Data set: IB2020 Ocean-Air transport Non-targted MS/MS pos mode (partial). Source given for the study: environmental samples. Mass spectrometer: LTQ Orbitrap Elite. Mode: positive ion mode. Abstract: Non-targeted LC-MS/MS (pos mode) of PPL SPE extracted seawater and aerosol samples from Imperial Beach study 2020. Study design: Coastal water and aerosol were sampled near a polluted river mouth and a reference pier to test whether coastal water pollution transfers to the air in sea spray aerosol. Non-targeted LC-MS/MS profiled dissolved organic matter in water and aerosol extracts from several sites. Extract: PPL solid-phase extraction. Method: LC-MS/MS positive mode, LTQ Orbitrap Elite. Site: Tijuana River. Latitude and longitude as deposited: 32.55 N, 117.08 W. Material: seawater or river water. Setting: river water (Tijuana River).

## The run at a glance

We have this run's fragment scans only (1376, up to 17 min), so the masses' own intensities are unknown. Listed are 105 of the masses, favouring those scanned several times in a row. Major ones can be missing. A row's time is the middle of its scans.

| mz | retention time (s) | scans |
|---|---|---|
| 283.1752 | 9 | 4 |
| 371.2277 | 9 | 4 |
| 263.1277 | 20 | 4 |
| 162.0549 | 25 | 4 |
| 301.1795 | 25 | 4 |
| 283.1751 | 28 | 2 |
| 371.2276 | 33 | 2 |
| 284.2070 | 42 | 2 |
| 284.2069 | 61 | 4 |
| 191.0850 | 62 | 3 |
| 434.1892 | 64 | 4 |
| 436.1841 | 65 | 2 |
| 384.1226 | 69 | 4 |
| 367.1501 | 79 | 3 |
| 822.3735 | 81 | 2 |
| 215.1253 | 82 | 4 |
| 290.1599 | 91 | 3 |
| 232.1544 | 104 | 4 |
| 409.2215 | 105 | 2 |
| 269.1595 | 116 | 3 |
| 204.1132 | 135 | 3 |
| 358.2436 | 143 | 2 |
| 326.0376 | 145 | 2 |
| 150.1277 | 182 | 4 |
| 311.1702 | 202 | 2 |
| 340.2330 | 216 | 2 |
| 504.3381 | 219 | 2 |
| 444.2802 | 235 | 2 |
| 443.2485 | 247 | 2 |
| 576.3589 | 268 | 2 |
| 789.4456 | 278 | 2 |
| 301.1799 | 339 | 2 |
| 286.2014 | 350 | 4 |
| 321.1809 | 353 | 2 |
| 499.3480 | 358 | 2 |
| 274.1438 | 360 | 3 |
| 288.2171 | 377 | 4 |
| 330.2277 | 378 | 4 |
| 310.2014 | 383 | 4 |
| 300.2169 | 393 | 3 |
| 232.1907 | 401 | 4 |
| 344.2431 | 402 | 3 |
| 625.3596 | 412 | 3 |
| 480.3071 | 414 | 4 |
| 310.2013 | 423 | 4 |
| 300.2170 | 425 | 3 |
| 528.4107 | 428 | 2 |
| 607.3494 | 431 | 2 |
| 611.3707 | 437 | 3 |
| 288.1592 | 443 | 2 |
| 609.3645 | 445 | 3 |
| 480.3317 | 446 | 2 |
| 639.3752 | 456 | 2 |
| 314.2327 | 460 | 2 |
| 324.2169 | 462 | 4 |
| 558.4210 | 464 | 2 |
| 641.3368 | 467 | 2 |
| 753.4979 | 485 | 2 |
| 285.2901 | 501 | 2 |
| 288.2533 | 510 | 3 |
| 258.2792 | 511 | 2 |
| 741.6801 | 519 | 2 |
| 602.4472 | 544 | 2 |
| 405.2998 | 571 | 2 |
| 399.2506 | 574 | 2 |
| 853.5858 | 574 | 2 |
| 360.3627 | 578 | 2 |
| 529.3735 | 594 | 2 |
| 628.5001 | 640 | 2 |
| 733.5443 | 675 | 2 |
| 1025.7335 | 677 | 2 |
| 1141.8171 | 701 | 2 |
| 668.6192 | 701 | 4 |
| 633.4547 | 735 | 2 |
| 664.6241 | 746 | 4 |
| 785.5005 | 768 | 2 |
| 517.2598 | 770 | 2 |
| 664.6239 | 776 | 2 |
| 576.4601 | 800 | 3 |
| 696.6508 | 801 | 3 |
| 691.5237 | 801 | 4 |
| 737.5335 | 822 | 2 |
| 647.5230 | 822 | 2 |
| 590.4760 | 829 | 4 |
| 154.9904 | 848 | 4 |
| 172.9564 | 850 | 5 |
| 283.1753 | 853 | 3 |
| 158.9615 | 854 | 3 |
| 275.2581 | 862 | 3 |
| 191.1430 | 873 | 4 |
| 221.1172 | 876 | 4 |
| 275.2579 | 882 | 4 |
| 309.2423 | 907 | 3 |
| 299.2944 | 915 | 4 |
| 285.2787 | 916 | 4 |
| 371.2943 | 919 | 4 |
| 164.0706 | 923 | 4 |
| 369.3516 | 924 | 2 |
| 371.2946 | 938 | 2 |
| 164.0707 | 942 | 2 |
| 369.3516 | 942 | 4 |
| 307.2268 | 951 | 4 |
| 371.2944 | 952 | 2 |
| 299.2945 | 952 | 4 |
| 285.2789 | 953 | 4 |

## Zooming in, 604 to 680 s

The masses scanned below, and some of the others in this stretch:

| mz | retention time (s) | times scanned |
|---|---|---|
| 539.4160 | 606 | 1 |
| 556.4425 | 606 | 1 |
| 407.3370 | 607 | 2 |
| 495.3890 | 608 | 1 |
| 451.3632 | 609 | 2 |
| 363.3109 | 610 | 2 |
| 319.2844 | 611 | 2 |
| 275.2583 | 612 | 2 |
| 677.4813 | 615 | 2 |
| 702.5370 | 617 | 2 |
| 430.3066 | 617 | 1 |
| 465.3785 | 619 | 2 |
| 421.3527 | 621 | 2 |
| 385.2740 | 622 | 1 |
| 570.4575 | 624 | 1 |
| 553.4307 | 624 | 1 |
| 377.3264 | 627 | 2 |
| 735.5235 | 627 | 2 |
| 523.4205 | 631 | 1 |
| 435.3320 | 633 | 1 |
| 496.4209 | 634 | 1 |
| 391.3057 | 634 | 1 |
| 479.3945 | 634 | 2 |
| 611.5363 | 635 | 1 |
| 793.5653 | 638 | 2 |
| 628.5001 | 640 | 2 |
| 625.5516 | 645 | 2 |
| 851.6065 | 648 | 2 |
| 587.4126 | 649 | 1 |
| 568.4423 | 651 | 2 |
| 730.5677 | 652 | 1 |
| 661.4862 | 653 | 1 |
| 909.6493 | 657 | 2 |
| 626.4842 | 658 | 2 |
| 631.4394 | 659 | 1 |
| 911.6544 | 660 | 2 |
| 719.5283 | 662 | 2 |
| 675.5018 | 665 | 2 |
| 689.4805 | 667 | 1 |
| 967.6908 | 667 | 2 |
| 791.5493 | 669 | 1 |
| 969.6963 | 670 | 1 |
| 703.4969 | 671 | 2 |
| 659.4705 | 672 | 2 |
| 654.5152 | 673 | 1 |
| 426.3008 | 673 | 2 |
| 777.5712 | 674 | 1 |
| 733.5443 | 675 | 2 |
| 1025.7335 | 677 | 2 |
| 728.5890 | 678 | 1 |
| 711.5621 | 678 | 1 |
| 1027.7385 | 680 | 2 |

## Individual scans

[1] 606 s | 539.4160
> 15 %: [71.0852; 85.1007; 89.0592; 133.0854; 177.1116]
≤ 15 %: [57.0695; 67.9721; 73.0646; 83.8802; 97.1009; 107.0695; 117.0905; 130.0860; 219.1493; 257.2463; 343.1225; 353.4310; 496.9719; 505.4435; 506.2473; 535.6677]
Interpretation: [M+H]+ of C28H58O9; probably Octaethylene glycol monododecyl ether, CCCCCCCCCCCCOCCOCCOCCOCCOCCOCCOCCOCCO or a near isomer. Class: Organooxygen compounds.
Assigned peaks:
177.1116 = C8H17O4+
133.0854 = C6H13O3+
117.0905 = C6H13O2+
107.0695 = C4H11O3+
89.0592 = C4H9O2+
85.1007 = C6H13+
73.0646 = C4H9O+
71.0852 = C5H11+
57.0695 = C4H9+

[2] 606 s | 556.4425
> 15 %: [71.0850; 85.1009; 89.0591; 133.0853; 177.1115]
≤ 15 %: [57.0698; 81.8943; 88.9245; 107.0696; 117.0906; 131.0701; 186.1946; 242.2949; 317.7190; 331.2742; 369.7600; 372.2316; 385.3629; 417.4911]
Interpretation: Elutes with scan 1, and together they fit one molecule, C28H58O9, as [M+H]+ there and [M+NH4]+ here. That would make the ion C28H62NO9+.
Structure candidates for C28H58O9 [M+NH4]+, most likely first:
Octaethylene glycol monododecyl ether, CCCCCCCCCCCCOCCOCCOCCOCCOCCOCCOCCOCCO (0.50)
other (0.50)
Assigned peaks:
177.1115 = C8H17O4+
133.0853 = C6H13O3+
131.0701 = C6H11O3+
117.0906 = C6H13O2+
107.0696 = C4H11O3+
89.0591 = C4H9O2+
85.1009 = C6H13+
71.0850 = C5H11+
57.0698 = C4H9+

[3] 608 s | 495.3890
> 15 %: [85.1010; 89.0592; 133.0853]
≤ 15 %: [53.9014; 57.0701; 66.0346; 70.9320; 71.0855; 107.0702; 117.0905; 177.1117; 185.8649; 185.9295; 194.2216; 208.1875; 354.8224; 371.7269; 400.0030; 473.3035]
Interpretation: Likely formula C26H54O8 ([M+H]+, ion C26H55O8+). Class: Organooxygen compounds.
Structure candidates for C26H54O8 [M+H]+, most likely first:
Dodecylheptaglycol, CCCCCCCCCCCCOCCOCCOCCOCCOCCOCCOCCO (0.50)
other (0.50)
Assigned peaks:
177.1117 = C8H17O4+
133.0853 = C6H13O3+
117.0905 = C6H13O2+
107.0702 = C4H11O3+
89.0592 = C4H9O2+
85.1010 = C6H13+
71.0855 = C5H11+
57.0701 = C4H9+

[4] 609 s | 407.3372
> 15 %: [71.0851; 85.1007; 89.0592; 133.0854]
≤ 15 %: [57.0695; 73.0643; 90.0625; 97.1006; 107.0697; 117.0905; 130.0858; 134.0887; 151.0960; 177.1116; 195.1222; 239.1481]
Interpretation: Level 2: Laureth-5 | C22H46O6 | [M+H]+ | CCCCCCCCCCCCOCCOCCOCCOCCOCCO The spectrum does not place double bonds or branches.
Assigned peaks:
239.1481 = C10H23O6+ (loss of C12H24)
195.1222 = C8H19O5+
151.0960 = C6H15O4+
117.0905 = C6H13O2+
97.1006 = C7H13+
85.1007 = C6H13+
73.0643 = C4H9O+
71.0851 = C5H11+
57.0695 = C4H9+

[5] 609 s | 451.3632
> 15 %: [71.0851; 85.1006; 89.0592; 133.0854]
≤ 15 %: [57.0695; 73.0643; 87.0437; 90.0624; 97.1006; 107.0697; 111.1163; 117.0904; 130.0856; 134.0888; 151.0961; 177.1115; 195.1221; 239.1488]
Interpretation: Composition C24H51O7+; not identified further.
Assigned peaks:
107.0697 = C4H11O3+
85.1006 = C6H13+
73.0643 = C4H9O+
71.0851 = C5H11+
57.0695 = C4H9+

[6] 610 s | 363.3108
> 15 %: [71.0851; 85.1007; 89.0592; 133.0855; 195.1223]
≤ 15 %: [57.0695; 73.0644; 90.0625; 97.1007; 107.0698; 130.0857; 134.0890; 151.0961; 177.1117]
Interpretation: 3,6,9,12-Tetraoxatetracosan-1-ol, C20H42O5, [M+H]+, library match (level 2). SMILES C(O)COCCOCCOCCOCCCCCCCCCCCC Chain isomers are possible.
Assigned peaks:
195.1223 = C8H19O5+ (loss of C12H24)
151.0961 = C6H15O4+
107.0698 = C4H11O3+
97.1007 = C7H13+
85.1007 = C6H13+
73.0644 = C4H9O+
71.0851 = C5H11+
57.0695 = C4H9+

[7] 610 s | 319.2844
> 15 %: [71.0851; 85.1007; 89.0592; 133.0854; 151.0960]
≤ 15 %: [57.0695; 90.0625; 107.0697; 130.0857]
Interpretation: Triethylene Glycol Monododecyl Ether, C18H38O4, [M+H]+, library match (level 2). SMILES CCCCCCCCCCCCOCCOCCOCCO Chain isomers are possible.
Assigned peaks:
151.0960 = C6H15O4+ (loss of C12H24)
107.0697 = C4H11O3+
85.1007 = C6H13+
71.0851 = C5H11+
57.0695 = C4H9+

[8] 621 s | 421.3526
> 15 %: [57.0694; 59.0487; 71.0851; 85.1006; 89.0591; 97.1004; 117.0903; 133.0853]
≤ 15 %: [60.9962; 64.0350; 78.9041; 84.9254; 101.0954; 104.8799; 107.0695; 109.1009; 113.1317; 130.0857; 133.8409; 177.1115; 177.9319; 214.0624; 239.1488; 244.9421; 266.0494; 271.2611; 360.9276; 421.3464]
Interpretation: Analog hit: Laureth-5 | CCCCCCCCCCCCOCCOCCOCCOCCOCCO | [M+H]+ | delta +14.0157 | +CH2. Likely C23H48O6, observed as [M+H]+. Reads as one more CH2 (methylated form or homolog). The link is tentative.
Assigned peaks:
421.3464 = precursor
117.0903 = C6H13O2+
113.1317 = C8H17+
97.1004 = C7H13+
85.1006 = C6H13+
71.0851 = C5H11+
59.0487 = C3H7O+
57.0694 = C4H9+

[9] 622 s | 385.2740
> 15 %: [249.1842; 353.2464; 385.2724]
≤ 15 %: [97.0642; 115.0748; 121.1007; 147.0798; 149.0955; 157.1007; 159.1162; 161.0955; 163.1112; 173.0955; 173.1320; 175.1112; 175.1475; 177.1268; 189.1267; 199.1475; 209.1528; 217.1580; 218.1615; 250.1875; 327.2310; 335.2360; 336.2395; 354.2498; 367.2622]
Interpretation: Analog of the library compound (CC(CCC(=O)O)C1CCC2C3=CC=C4CC(=O)CCC4(C)C3CCC21C); mass difference +14.0157, +CH2. Likely C25H36O3, observed as [M+H]+. Probably one more CH2 (methylated form or homolog); the site is not known. Treat the relationship as a lead only.
Assigned peaks:
385.2724 = precursor
367.2622 = C25H35O2+ (loss of H2O)
353.2464 = C24H33O2+ (loss of CH4O)
335.2360 = C24H31O+
327.2310 = C22H31O2+ (loss of C3H6O)
249.1842 = C16H25O2+ (loss of C9H12O)
217.1580 = C15H21O+ (loss of C10H16O2)
209.1528 = C13H21O2+ (loss of C12H16O)
199.1475 = C15H19+ (loss of C10H18O3)
189.1267 = C13H17O+ (loss of C12H20O2)
177.1268 = C12H17O+
175.1475 = C13H19+
175.1112 = C12H15O+
173.1320 = C13H17+
173.0955 = C12H13O+
163.1112 = C11H15O+
161.0955 = C11H13O+
159.1162 = C12H15+
157.1007 = C12H13+
149.0955 = C10H13O+
147.0798 = C10H11O+
121.1007 = C9H13+
97.0642 = C6H9O+

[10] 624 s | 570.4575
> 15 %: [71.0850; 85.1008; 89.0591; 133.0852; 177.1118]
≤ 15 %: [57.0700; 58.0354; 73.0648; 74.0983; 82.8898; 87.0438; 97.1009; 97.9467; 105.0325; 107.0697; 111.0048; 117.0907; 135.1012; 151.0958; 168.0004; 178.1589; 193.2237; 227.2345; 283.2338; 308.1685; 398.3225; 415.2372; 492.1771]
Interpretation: Tentatively CCCCCCCCCCCCCOCCOCCOCCOCCOCCOCCOCCOCCO or a related isomer (C29H60O9, [M+NH4]+).
Structure candidates for C29H60O9 [M+NH4]+, most likely first:
CCCCCCCCCCCCCOCCOCCOCCOCCOCCOCCOCCOCCO (0.23)
CC(C)CCCCCCCCCCOCCOCCOCCOCCOCCOCCOCCOCCO (0.10)
other (0.67)
Assigned peaks:
177.1118 = C8H17O4+
135.1012 = C6H15O3+
133.0852 = C6H13O3+
107.0697 = C4H11O3+
89.0591 = C4H9O2+
85.1008 = C6H13+
73.0648 = C4H9O+
71.0850 = C5H11+
57.0700 = C4H9+

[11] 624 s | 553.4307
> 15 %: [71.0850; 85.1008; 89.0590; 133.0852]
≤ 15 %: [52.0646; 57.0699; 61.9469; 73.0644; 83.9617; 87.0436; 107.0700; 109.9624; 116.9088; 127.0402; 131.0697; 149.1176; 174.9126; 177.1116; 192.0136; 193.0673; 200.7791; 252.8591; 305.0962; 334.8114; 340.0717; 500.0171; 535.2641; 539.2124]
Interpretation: Appears at about the same time as scan 10, and together they fit one molecule, C29H60O9, as [M+NH4]+ there and [M+H]+ here. So this ion is probably C29H61O9+.
Structure candidates for C29H60O9 [M+H]+, most likely first:
CCCCCCCCCCCCCOCCOCCOCCOCCOCCOCCOCCOCCO (0.27)
CCCCCCC(C)CCCCCOCCOCCOCCOCCOCCOCCOCCOCCO (in silico) (0.03)
other (0.70)
Assigned peaks:
177.1116 = C8H17O4+
133.0852 = C6H13O3+
131.0697 = C6H11O3+
107.0700 = C4H11O3+
89.0590 = C4H9O2+
87.0436 = C4H7O2+
85.1008 = C6H13+
73.0644 = C4H9O+
71.0850 = C5H11+
57.0699 = C4H9+

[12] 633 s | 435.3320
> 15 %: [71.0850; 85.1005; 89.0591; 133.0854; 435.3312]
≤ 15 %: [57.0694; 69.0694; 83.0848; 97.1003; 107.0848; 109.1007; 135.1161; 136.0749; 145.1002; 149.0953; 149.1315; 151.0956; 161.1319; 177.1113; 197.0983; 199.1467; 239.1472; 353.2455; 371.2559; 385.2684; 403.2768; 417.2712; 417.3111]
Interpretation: Likely formula C23H46O7 ([M+H]+, ion C23H47O7+).
Assigned peaks:
435.3312 = precursor
239.1472 = C10H23O6+ (loss of C13H24O)
199.1467 = C15H19+
177.1113 = C8H17O4+
161.1319 = C12H17+
151.0956 = C6H15O4+
149.1315 = C11H17+
149.0953 = C10H13O+
145.1002 = C11H13+
135.1161 = C10H15+
133.0854 = C6H13O3+
109.1007 = C8H13+
107.0848 = C8H11+
97.1003 = C7H13+
89.0591 = C4H9O2+
85.1005 = C6H13+
83.0848 = C6H11+
71.0850 = C5H11+
69.0694 = C5H9+
57.0694 = C4H9+

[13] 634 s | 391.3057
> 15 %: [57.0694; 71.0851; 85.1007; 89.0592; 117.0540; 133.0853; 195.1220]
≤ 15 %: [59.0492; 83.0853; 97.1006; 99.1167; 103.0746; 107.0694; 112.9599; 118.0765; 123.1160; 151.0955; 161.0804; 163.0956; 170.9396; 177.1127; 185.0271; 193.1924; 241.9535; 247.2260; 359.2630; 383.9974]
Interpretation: Likely formula C21H42O6 ([M+H]+, ion C21H43O6+). Class: Carboxylic acids and derivatives.
Assigned peaks:
195.1220 = C8H19O5+ (loss of C13H24O)
163.0956 = C7H15O4+
151.0955 = C6H15O4+
117.0540 = C5H9O3+
107.0694 = C4H11O3+
103.0746 = C5H11O2+
99.1167 = C7H15+
97.1006 = C7H13+
85.1007 = C6H13+
83.0853 = C6H11+
71.0851 = C5H11+
59.0492 = C3H7O+
57.0694 = C4H9+

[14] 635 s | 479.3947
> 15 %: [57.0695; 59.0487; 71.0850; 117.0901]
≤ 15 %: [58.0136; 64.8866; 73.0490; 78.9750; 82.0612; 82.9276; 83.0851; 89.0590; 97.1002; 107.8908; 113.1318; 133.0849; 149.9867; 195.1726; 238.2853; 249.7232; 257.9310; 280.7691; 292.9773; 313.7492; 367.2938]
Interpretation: Likely formula C26H54O7 ([M+H]+, ion C26H55O7+). Class: Organooxygen compounds.
Structure candidates for C26H54O7 [M+H]+, most likely first:
CCCCCCCCOCC(C)OCC(C)OCC(C)OCC(C)OCC(C)OCC(C)O (in silico) (0.10)
CCCCC(CC)COCC(C)OCC(C)OCC(C)OCC(C)OCC(C)OCC(C)O (in silico) (0.07)
CCCCCCCCOC(C)COC(C)COC(C)COC(C)COC(C)COC(C)CO (0.05)
other (0.78)
Assigned peaks:
117.0901 = C6H13O2+
113.1318 = C8H17+
97.1002 = C7H13+
83.0851 = C6H11+
71.0850 = C5H11+
59.0487 = C3H7O+
57.0695 = C4H9+

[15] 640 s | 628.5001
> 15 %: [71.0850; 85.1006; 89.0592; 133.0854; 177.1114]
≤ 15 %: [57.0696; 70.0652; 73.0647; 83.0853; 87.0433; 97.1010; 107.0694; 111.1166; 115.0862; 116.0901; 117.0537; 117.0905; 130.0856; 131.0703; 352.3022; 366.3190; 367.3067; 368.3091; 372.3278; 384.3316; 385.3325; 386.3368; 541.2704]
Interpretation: Composition C32H70NO10+; not identified further. Class: Organooxygen compounds.
Assigned peaks:
177.1114 = C8H17O4+
133.0854 = C6H13O3+
117.0905 = C6H13O2+
117.0537 = C5H9O3+
111.1166 = C8H15+
107.0694 = C4H11O3+
89.0592 = C4H9O2+
87.0433 = C4H7O2+
85.1006 = C6H13+
73.0647 = C4H9O+
71.0850 = C5H11+
57.0696 = C4H9+

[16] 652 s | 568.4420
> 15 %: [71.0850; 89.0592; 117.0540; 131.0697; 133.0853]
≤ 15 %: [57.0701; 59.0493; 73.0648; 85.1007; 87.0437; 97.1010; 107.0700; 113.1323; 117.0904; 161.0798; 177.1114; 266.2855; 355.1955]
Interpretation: Likely formula C29H58O9 ([M+NH4]+, ion C29H62NO9+).
Assigned peaks:
177.1114 = C8H17O4+
161.0798 = C7H13O4+
133.0853 = C6H13O3+
131.0697 = C6H11O3+
117.0904 = C6H13O2+
117.0540 = C5H9O3+
89.0592 = C4H9O2+
85.1007 = C6H13+
71.0850 = C5H11+
59.0493 = C3H7O+
57.0701 = C4H9+

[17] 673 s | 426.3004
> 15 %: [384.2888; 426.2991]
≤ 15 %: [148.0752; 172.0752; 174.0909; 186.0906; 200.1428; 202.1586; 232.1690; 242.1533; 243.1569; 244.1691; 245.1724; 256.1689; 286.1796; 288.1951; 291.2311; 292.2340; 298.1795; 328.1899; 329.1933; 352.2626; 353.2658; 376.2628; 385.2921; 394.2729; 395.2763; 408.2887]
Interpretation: Likely formula C27H39NO3 ([M+H]+, ion C27H40NO3+).
Assigned peaks:
426.2991 = precursor
408.2887 = C27H38NO2+ (loss of H2O)
394.2729 = C26H36NO2+ (loss of CH4O)
384.2888 = C25H38NO2+ (loss of C2H2O)
376.2628 = C26H34NO+
352.2626 = C24H34NO+ (loss of C3H6O2)
328.1899 = C20H26NO3+ (loss of C7H14)
298.1795 = C19H24NO2+ (loss of C8H16O)
291.2311 = C19H31O2+ (loss of C8H9NO)
288.1951 = C18H26NO2+ (loss of C9H14O)
286.1796 = C18H24NO2+ (loss of C9H16O)
256.1689 = C17H22NO+ (loss of C10H18O2)
244.1691 = C16H22NO+ (loss of C11H18O2)
242.1533 = C16H20NO+ (loss of C11H20O2)
202.1586 = C14H20N+
200.1428 = C14H18N+
186.0906 = C12H12NO+
172.0752 = C11H10NO+
148.0752 = C9H10NO+

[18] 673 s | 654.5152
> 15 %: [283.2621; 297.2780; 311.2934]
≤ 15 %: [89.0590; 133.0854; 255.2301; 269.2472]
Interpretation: Best ion formula, uncertain: C34H72NO10+.
Structure candidates for C34H68O10 [M+NH4]+, most likely first:
CCCCCCCCCCCCCCCCCC(=O)OCCOCCOCCOCCOCCOCCOCCOCCO (0.20)
other (0.80)
Assigned peaks:
311.2934 = C20H39O2+
297.2780 = C19H37O2+
283.2621 = C18H35O2+
269.2472 = C17H33O2+

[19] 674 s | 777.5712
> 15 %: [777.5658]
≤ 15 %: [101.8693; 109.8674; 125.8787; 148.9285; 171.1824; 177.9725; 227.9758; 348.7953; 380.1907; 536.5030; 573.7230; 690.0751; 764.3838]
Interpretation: Best ion formula, uncertain: C40H82NaO12+. Another ion of the same compound would help confirm this.

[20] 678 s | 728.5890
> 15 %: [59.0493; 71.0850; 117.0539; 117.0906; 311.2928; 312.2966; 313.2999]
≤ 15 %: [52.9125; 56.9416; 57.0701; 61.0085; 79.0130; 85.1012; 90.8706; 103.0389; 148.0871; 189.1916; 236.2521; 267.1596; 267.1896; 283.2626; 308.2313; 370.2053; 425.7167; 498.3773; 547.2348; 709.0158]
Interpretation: Best ion formula, uncertain: C38H82NO11+. This scan alone may not settle the call.
Assigned peaks:
370.2053 = C15H32NO9+
311.2928 = C20H39O2+
283.2626 = C18H35O2+
117.0906 = C6H13O2+
117.0539 = C5H9O3+
103.0389 = C4H7O3+
85.1012 = C6H13+
71.0850 = C5H11+
59.0493 = C3H7O+
57.0701 = C4H9+

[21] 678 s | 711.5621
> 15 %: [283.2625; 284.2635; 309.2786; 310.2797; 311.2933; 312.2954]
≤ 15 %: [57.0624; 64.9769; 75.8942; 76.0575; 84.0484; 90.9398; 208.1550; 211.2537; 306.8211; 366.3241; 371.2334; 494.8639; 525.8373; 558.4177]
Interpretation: Best ion formula, uncertain: C38H79O11+. Another ion of the same compound would help confirm this.

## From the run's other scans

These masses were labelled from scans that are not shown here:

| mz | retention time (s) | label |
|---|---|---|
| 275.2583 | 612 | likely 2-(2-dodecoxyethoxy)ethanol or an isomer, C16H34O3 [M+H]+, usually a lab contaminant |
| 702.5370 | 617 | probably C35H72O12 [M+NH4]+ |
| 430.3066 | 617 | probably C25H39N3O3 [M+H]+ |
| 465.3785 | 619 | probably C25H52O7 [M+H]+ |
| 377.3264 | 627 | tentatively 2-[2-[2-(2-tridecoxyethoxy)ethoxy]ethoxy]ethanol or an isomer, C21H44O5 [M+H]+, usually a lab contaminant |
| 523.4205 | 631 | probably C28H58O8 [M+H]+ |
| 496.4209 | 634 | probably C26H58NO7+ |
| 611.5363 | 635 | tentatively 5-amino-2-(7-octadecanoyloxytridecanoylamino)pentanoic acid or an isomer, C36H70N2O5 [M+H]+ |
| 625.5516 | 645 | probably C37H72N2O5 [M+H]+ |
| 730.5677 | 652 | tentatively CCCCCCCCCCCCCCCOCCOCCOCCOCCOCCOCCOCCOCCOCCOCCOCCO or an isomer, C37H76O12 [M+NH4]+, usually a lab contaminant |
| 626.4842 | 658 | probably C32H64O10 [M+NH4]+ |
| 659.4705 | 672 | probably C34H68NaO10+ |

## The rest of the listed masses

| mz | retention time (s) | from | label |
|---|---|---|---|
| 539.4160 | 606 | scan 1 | likely Octaethylene glycol monododecyl ether or an isomer, C28H58O9 [M+H]+, usually a lab contaminant |
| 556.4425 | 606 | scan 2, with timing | probably [M+NH4]+ of the molecule that gives 539.4160 (likely Octaethylene glycol monododecyl ether or an isomer), usually a lab contaminant |
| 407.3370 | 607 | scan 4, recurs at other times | putatively Laureth-5 or an isomer, C22H46O6 [M+H]+, usually a lab contaminant (perhaps background, or a peak's tail) |
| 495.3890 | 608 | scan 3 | probably C26H54O8 [M+H]+ |
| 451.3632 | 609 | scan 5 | C24H51O7+ |
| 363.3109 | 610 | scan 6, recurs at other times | putatively 3,6,9,12-Tetraoxatetracosan-1-ol or an isomer, C20H42O5 [M+H]+, usually a lab contaminant (perhaps background, or a peak's tail) |
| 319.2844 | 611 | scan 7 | putatively Triethylene Glycol Monododecyl Ether or an isomer, C18H38O4 [M+H]+, usually a lab contaminant |
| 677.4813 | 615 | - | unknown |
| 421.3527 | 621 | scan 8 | probably C23H48O6 [M+H]+ |
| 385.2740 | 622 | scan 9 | probably C25H36O3 [M+H]+ |
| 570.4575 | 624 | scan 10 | tentatively CCCCCCCCCCCCCOCCOCCOCCOCCOCCOCCOCCOCCO or an isomer, C29H60O9 [M+NH4]+, usually a lab contaminant |
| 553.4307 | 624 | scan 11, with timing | probably [M+H]+ of the molecule that gives 570.4575 (tentatively CCCCCCCCCCCCCOCCOCCOCCOCCOCCOCCOCCOCCO or an isomer), usually a lab contaminant |
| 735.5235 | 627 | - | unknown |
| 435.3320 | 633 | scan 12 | probably C23H46O7 [M+H]+ |
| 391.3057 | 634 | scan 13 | probably C21H42O6 [M+H]+ |
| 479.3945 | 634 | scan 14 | probably C26H54O7 [M+H]+ |
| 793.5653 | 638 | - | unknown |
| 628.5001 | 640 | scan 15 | C32H70NO10+ |
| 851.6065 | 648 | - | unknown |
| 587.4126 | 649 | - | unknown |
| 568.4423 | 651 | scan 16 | probably C29H58O9 [M+NH4]+ |
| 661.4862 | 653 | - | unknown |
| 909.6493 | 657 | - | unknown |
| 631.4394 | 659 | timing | probably [M+Na]+ of the molecule that gives 626.4842 (C32H64O10) |
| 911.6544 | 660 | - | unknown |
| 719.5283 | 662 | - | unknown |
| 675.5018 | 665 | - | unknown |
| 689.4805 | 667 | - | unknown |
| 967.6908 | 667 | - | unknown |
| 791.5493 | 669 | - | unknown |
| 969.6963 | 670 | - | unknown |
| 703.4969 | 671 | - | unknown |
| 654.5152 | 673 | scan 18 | tentatively C34H72NO10+ |
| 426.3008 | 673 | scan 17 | probably C27H39NO3 [M+H]+ |
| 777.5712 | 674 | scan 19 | tentatively C40H82NaO12+ |
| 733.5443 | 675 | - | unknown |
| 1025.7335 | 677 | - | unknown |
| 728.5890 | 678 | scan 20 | tentatively C38H82NO11+ |
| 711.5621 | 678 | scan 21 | tentatively C38H79O11+ |
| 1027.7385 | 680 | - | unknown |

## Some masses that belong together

- At 606 s, 2 masses probably come from one molecule, likely Octaethylene glycol monododecyl ether or an isomer (C28H58O9), usually a lab contaminant: 539.4160 [M+H]+ and 556.4425 [M+NH4]+.
- At 624 s, 2 masses probably come from one molecule, tentatively CCCCCCCCCCCCCOCCOCCOCCOCCOCCOCCOCCOCCO or an isomer (C29H60O9), usually a lab contaminant: 570.4575 [M+NH4]+ and 553.4307 [M+H]+.
- At 658 s, 2 masses probably come from one molecule, C32H64O10: 626.4842 [M+NH4]+ and 631.4394 [M+Na]+.